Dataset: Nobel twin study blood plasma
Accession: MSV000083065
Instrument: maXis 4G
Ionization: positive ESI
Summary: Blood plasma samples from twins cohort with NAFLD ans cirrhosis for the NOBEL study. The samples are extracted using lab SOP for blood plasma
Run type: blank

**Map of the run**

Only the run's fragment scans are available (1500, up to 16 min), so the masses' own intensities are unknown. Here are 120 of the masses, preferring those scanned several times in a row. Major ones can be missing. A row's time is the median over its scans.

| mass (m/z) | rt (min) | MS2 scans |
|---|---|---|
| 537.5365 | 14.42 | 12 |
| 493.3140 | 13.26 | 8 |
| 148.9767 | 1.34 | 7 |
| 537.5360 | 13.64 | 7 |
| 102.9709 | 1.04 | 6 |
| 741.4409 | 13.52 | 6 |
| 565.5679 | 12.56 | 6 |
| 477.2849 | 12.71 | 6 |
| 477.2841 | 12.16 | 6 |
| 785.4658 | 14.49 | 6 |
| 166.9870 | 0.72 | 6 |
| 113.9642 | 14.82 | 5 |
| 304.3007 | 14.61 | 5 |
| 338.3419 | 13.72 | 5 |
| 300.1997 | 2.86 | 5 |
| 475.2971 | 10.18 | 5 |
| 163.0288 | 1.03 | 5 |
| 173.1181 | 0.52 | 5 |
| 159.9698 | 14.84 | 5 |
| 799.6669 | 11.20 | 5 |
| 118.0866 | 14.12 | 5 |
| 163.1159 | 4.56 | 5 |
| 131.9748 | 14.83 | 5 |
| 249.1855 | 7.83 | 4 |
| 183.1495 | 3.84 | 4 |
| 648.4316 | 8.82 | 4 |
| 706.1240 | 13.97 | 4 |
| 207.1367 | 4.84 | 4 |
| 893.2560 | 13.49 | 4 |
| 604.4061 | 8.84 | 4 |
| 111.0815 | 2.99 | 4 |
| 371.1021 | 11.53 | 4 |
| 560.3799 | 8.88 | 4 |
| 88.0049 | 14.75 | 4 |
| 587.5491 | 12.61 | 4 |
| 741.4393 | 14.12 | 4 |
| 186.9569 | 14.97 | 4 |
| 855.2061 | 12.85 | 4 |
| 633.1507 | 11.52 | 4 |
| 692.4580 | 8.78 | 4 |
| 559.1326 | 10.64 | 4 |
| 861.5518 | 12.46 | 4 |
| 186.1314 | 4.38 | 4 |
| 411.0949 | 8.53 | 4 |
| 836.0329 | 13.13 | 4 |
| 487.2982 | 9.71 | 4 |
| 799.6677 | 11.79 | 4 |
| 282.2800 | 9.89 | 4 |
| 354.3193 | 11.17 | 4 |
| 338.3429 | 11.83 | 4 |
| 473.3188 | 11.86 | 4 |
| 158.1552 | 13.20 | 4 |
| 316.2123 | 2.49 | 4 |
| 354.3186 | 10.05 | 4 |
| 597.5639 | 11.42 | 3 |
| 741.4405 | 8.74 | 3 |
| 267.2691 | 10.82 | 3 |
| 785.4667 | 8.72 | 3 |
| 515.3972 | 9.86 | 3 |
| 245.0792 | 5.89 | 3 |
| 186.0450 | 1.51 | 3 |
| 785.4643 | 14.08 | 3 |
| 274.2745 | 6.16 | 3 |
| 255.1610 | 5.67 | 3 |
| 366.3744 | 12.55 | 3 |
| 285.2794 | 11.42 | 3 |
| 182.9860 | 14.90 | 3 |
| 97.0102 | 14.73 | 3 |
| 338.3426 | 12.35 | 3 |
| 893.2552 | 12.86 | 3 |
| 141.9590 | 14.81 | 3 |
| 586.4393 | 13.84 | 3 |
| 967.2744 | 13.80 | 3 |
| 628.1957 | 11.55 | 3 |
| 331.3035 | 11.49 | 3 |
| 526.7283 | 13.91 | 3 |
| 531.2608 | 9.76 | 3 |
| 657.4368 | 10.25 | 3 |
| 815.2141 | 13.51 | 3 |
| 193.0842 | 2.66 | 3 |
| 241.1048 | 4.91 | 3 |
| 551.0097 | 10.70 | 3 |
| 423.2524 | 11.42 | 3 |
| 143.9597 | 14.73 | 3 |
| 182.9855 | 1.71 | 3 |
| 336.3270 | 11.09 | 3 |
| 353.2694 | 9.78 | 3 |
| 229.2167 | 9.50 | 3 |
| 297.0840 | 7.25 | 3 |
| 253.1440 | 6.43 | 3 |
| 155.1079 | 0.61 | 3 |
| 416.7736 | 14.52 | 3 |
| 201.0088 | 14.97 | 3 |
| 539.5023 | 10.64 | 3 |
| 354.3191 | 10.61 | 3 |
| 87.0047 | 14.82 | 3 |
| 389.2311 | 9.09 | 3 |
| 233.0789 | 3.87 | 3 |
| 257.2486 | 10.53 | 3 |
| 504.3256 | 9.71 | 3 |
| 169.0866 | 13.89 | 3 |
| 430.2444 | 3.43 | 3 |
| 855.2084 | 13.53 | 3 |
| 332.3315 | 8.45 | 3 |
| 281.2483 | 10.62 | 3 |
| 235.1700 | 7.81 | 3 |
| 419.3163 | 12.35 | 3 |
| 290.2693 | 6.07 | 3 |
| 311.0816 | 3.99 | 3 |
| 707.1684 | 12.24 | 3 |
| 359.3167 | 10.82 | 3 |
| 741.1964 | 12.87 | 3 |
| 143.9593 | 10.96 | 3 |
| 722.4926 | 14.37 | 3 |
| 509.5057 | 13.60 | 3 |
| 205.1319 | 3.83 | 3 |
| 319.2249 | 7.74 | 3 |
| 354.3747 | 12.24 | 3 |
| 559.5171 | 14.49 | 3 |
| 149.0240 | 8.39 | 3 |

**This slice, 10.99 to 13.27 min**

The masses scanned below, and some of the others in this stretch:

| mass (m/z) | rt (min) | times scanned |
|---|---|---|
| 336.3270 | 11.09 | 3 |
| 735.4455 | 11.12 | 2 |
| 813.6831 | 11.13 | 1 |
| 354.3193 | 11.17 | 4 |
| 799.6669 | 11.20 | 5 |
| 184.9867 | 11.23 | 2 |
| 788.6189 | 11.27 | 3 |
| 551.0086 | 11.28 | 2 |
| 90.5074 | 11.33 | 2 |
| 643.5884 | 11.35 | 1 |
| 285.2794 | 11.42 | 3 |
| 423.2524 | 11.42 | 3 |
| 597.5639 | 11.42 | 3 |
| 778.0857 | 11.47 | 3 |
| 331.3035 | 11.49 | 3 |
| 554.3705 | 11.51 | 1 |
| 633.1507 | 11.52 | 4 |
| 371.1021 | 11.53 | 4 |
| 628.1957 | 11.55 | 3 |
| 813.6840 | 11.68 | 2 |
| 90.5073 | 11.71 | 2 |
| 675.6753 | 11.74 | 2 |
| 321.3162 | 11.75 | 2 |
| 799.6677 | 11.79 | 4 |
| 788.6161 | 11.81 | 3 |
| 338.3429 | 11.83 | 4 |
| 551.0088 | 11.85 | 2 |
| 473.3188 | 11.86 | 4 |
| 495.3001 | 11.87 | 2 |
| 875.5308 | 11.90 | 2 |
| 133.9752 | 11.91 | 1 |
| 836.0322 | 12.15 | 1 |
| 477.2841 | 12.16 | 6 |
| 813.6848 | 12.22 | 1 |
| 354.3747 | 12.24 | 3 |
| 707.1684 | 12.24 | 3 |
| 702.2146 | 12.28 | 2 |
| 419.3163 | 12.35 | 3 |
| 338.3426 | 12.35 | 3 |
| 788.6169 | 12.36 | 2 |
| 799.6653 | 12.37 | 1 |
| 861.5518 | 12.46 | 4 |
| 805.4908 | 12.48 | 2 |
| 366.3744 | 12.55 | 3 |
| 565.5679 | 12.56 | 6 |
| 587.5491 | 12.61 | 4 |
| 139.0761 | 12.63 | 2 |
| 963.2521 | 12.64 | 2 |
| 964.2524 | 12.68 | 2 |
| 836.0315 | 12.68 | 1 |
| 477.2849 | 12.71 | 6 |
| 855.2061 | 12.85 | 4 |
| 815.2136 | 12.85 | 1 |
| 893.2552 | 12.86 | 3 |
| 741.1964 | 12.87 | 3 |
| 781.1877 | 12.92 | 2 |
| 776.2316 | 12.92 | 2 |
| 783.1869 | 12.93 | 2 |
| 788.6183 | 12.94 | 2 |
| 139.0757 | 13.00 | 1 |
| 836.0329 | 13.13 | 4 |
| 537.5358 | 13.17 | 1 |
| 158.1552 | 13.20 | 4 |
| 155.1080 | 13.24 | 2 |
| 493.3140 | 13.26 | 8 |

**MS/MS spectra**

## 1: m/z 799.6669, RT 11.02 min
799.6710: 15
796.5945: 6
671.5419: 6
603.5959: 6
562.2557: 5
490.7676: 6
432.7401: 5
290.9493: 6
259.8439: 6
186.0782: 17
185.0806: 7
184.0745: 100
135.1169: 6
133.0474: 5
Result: Lipid: SM 41:2;O2 (C46H91N2O6P, [M+H]+). Sum composition; the individual chains are not resolved.

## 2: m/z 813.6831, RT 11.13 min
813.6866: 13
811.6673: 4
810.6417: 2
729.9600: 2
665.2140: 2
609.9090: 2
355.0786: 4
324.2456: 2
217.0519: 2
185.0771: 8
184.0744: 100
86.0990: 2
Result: Fragments are those of a sphingomyelin. Mass fits SM 42:2;O2, C47H93N2O6P, as [M+H]+. Only the total of carbons and double bonds is known.

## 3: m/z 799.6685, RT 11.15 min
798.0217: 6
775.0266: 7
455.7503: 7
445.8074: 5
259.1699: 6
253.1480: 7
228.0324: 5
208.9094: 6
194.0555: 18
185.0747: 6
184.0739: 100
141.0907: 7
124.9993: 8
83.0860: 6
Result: SM 41:2;O2, C46H91N2O6P, [M+H]+; sphingomyelin by its class-specific fragments.

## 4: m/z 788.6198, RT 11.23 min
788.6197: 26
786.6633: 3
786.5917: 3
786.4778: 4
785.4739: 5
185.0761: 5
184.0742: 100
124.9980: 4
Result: phosphatidylcholine; PC 36:1; C44H86NO8P; [M+H]+. Sum composition; the individual chains are not resolved.

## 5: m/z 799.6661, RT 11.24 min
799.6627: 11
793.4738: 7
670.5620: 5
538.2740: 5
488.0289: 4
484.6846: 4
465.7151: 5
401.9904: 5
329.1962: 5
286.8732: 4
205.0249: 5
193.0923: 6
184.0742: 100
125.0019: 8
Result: Fragments are those of a sphingomyelin. Mass fits SM 41:2;O2, C46H91N2O6P, as [M+H]+.

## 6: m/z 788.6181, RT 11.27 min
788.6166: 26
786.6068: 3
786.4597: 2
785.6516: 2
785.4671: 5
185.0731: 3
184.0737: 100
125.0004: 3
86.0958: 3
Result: [M+H]+ of PC 36:1, C44H86NO8P (rule-based lipid annotation). Only the total of carbons and double bonds is known.

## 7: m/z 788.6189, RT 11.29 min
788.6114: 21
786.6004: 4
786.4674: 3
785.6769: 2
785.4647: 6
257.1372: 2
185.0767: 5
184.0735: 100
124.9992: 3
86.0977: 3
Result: Fragments are those of a phosphatidylcholine. Mass fits PC 36:1, C44H86NO8P, as [M+H]+. Sum composition; the individual chains are not resolved.

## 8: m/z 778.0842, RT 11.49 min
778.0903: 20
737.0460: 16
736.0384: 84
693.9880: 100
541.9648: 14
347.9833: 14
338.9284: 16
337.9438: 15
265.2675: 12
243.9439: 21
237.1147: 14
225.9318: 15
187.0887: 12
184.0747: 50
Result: Mass differences fit C3H6 to 736.0384.

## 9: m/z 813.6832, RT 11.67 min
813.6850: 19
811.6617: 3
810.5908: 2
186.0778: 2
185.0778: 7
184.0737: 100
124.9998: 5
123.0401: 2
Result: [M+H]+ of SM 42:2;O2, C47H93N2O6P (rule-based lipid annotation).

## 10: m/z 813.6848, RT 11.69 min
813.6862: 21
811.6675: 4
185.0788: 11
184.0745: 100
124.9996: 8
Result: SM 42:2;O2, C47H93N2O6P, [M+H]+; sphingomyelin by its class-specific fragments. Only the total of carbons and double bonds is known.

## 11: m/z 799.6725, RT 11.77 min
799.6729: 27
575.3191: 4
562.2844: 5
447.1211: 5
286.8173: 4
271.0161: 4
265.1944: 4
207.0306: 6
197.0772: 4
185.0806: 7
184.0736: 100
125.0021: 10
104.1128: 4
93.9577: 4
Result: [M+H]+ of SM 41:2;O2, C46H91N2O6P (rule-based lipid annotation). Only the total of carbons and double bonds is known.

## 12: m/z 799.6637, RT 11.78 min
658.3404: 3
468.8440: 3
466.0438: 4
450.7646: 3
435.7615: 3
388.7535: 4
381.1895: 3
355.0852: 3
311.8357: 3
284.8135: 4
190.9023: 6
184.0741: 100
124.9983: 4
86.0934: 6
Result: Probably SM 41:2;O2, C46H91N2O6P, as [M+H]+. A better scan would help confirm this. Confidence 0.76.

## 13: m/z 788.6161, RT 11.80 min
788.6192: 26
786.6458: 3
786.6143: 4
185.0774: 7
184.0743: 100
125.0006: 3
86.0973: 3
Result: phosphatidylcholine; PC 36:1; C44H86NO8P; [M+H]+.

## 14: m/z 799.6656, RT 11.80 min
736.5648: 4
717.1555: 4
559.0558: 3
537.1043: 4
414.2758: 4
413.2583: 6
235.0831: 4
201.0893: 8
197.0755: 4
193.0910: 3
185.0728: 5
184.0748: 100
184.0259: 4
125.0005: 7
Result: sphingomyelin; SM 41:2;O2; C46H91N2O6P; [M+H]+.

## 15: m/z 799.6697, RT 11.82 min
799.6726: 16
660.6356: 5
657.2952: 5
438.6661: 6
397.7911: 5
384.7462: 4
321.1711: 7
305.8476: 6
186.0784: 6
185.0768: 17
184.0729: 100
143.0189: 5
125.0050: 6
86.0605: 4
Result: SM 41:2;O2, C46H91N2O6P, [M+H]+; sphingomyelin by its class-specific fragments. Only the total of carbons and double bonds is known.

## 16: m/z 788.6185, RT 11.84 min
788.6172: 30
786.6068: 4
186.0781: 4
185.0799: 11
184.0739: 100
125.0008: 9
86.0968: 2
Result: PC 36:1, C44H86NO8P, [M+H]+; phosphatidylcholine by its class-specific fragments.

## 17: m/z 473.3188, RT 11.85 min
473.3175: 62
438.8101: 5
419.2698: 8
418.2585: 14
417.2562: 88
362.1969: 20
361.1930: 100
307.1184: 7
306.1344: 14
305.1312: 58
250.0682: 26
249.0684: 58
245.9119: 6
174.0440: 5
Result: Ion C29H46O3P+, likely [M+H]+ of C29H45O3P; structure open. Confidence 0.91. Likely class: Benzene and substituted derivatives.
Candidates for C29H45O3P [M+H]+, with the chance of each:
  CC(C)(C)c1ccc(OP(C)(=O)Oc2ccc(C(C)(C)C)cc2C(C)(C)C)c(C(C)(C)C)c1: 0.25
  bis(2,4-ditert-butylphenyl) methyl phosphite, COP(Oc1ccc(C(C)(C)C)cc1C(C)(C)C)Oc1ccc(C(C)(C)C)cc1C(C)(C)C: 0.14
  Cc1cc(C(C)(C)C)c(OP(O)Oc2ccc(C(C)(C)C)cc2C(C)(C)C)c(C(C)(C)C)c1: 0.11
  something else: 0.50

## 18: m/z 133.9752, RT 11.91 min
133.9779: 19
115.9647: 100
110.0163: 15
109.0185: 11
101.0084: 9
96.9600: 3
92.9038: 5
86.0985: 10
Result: Likely inorganic or metal-containing ion. A better scan would help confirm this. Confidence 0.71.

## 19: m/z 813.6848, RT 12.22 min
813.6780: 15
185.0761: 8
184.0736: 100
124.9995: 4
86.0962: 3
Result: Fragments are those of a sphingomyelin. Mass fits SM 42:2;O2, C47H93N2O6P, as [M+H]+. Only the total of carbons and double bonds is known.

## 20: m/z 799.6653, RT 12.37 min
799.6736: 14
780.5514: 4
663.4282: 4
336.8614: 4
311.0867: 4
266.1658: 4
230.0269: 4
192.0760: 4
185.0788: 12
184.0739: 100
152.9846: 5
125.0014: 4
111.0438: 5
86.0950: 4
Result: Fragments are those of a sphingomyelin. Mass fits SM 41:2;O2, C46H91N2O6P, as [M+H]+.

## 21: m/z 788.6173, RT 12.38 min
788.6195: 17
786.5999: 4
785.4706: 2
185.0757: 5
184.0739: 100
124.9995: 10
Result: Lipid: PC 36:1 (C44H86NO8P, [M+H]+). Sum composition; the individual chains are not resolved.

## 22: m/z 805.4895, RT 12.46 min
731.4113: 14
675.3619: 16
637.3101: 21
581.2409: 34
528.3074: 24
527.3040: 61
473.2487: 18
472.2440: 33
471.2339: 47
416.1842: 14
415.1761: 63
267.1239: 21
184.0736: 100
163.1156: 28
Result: Unknown.

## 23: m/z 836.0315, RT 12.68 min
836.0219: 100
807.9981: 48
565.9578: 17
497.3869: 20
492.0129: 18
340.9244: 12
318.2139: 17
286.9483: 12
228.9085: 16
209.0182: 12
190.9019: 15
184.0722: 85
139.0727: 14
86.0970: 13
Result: Mass differences fit C2H4 to 807.9981. Low-mass fragments fit 86.0970 C5H12N+.

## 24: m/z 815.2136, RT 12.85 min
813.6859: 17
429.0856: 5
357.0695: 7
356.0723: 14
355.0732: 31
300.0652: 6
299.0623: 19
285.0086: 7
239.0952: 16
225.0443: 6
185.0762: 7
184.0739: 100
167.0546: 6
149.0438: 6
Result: Likely siloxane background ion. A better scan would help confirm this. Confidence 0.93.

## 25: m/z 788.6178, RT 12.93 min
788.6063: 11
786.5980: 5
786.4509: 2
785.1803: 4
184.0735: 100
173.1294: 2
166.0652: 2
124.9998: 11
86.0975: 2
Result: Fragments are those of a phosphatidylcholine. Mass fits PC 36:1, C44H86NO8P, as [M+H]+. Sum composition; the individual chains are not resolved.

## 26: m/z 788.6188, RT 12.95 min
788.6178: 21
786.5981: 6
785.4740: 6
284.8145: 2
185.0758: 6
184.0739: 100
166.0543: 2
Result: Lipid: PC 36:1 (C44H86NO8P, [M+H]+).

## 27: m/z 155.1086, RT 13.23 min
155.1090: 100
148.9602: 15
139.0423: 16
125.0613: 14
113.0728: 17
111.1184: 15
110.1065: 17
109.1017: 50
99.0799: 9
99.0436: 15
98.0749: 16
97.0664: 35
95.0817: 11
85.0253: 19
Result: Mass differences fit CO2 to 111.1184. Low-mass fragments fit 109.1017 C8H13+.

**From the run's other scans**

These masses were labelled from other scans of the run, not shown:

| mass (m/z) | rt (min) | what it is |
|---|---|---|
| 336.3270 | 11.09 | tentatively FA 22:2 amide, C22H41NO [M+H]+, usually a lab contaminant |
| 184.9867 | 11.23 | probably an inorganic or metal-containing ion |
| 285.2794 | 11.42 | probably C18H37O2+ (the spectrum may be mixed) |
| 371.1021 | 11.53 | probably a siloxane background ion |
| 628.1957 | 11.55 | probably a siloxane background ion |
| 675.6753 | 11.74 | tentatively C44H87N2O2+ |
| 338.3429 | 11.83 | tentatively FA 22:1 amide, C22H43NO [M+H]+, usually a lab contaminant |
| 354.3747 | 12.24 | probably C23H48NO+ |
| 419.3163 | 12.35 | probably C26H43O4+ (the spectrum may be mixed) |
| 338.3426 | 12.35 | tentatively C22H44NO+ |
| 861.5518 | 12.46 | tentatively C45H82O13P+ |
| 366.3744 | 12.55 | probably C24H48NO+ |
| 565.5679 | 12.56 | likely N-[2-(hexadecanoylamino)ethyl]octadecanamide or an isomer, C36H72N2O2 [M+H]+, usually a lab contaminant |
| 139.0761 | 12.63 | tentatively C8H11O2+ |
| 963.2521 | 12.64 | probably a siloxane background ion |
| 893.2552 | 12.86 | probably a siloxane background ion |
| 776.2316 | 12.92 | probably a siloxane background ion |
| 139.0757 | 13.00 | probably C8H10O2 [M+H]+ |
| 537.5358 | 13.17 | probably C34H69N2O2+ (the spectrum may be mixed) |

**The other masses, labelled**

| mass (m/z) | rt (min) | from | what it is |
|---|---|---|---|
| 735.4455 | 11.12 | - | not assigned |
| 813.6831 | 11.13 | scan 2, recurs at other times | SM 42:2;O2, C47H93N2O6P [M+H]+ (perhaps background, or a peak's tail) |
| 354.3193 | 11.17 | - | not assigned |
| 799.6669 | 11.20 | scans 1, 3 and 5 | SM 41:2;O2, C46H91N2O6P [M+H]+ |
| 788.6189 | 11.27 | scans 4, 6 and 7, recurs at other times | PC 36:1, C44H86NO8P [M+H]+ (perhaps background, or a peak's tail) |
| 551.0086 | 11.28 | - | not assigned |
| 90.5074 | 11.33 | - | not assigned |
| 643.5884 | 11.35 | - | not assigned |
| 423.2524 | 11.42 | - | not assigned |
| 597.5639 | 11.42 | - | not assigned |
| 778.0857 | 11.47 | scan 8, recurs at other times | not assigned (perhaps background, or a peak's tail) |
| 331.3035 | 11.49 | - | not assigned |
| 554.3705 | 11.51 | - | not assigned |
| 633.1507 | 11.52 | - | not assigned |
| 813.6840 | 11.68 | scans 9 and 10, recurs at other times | SM 42:2;O2, C47H93N2O6P [M+H]+ (perhaps background, or a peak's tail) |
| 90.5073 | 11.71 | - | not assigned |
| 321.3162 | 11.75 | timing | probably [M+H-NH3]+ of the molecule that gives 338.3429 (tentatively FA 22:1 amide), usually a lab contaminant |
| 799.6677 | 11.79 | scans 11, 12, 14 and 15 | SM 41:2;O2, C46H91N2O6P [M+H]+ |
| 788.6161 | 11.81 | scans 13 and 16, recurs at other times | PC 36:1, C44H86NO8P [M+H]+ (perhaps background, or a peak's tail) |
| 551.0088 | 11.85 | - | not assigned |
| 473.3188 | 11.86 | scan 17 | probably C29H45O3P [M+H]+ |
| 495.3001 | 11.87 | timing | probably [M+Na]+ of the molecule that gives 473.3188 (C29H45O3P) |
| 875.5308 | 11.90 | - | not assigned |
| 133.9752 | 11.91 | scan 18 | probably an inorganic or metal-containing ion |
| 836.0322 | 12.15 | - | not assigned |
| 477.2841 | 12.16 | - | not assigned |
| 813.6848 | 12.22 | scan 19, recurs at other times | SM 42:2;O2, C47H93N2O6P [M+H]+ (perhaps background, or a peak's tail) |
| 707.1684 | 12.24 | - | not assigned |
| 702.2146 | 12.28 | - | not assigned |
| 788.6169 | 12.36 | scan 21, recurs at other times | PC 36:1, C44H86NO8P [M+H]+ (perhaps background, or a peak's tail) |
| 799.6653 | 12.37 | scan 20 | SM 41:2;O2, C46H91N2O6P [M+H]+ |
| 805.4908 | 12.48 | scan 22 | not assigned |
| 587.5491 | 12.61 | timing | probably [M+Na]+ of the molecule that gives 565.5679 (likely N-[2-(hexadecanoylamino)ethyl]octadecanamide or an isomer), usually a lab contaminant |
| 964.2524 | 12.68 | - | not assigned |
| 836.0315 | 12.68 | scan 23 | not assigned |
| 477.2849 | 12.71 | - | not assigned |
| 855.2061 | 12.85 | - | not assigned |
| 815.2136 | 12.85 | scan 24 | probably a siloxane background ion |
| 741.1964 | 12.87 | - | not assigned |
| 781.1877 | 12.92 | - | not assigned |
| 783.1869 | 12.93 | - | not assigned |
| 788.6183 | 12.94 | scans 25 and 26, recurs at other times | PC 36:1, C44H86NO8P [M+H]+ (perhaps background, or a peak's tail) |
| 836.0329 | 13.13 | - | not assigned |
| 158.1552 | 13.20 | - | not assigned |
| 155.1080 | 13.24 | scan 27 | not assigned |
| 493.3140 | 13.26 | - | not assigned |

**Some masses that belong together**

- At 11.83 min, 2 masses probably come from one molecule, tentatively FA 22:1 amide (C22H43NO), usually a lab contaminant: 338.3429 [M+H]+ and 321.3162 [M+H-NH3]+.
- At 11.86 min, 2 masses probably come from one molecule, C29H45O3P: 473.3188 [M+H]+ and 495.3001 [M+Na]+.
- At 12.56 min, 2 masses probably come from one molecule, likely N-[2-(hexadecanoylamino)ethyl]octadecanamide or an isomer (C36H72N2O2), usually a lab contaminant: 565.5679 [M+H]+ and 587.5491 [M+Na]+.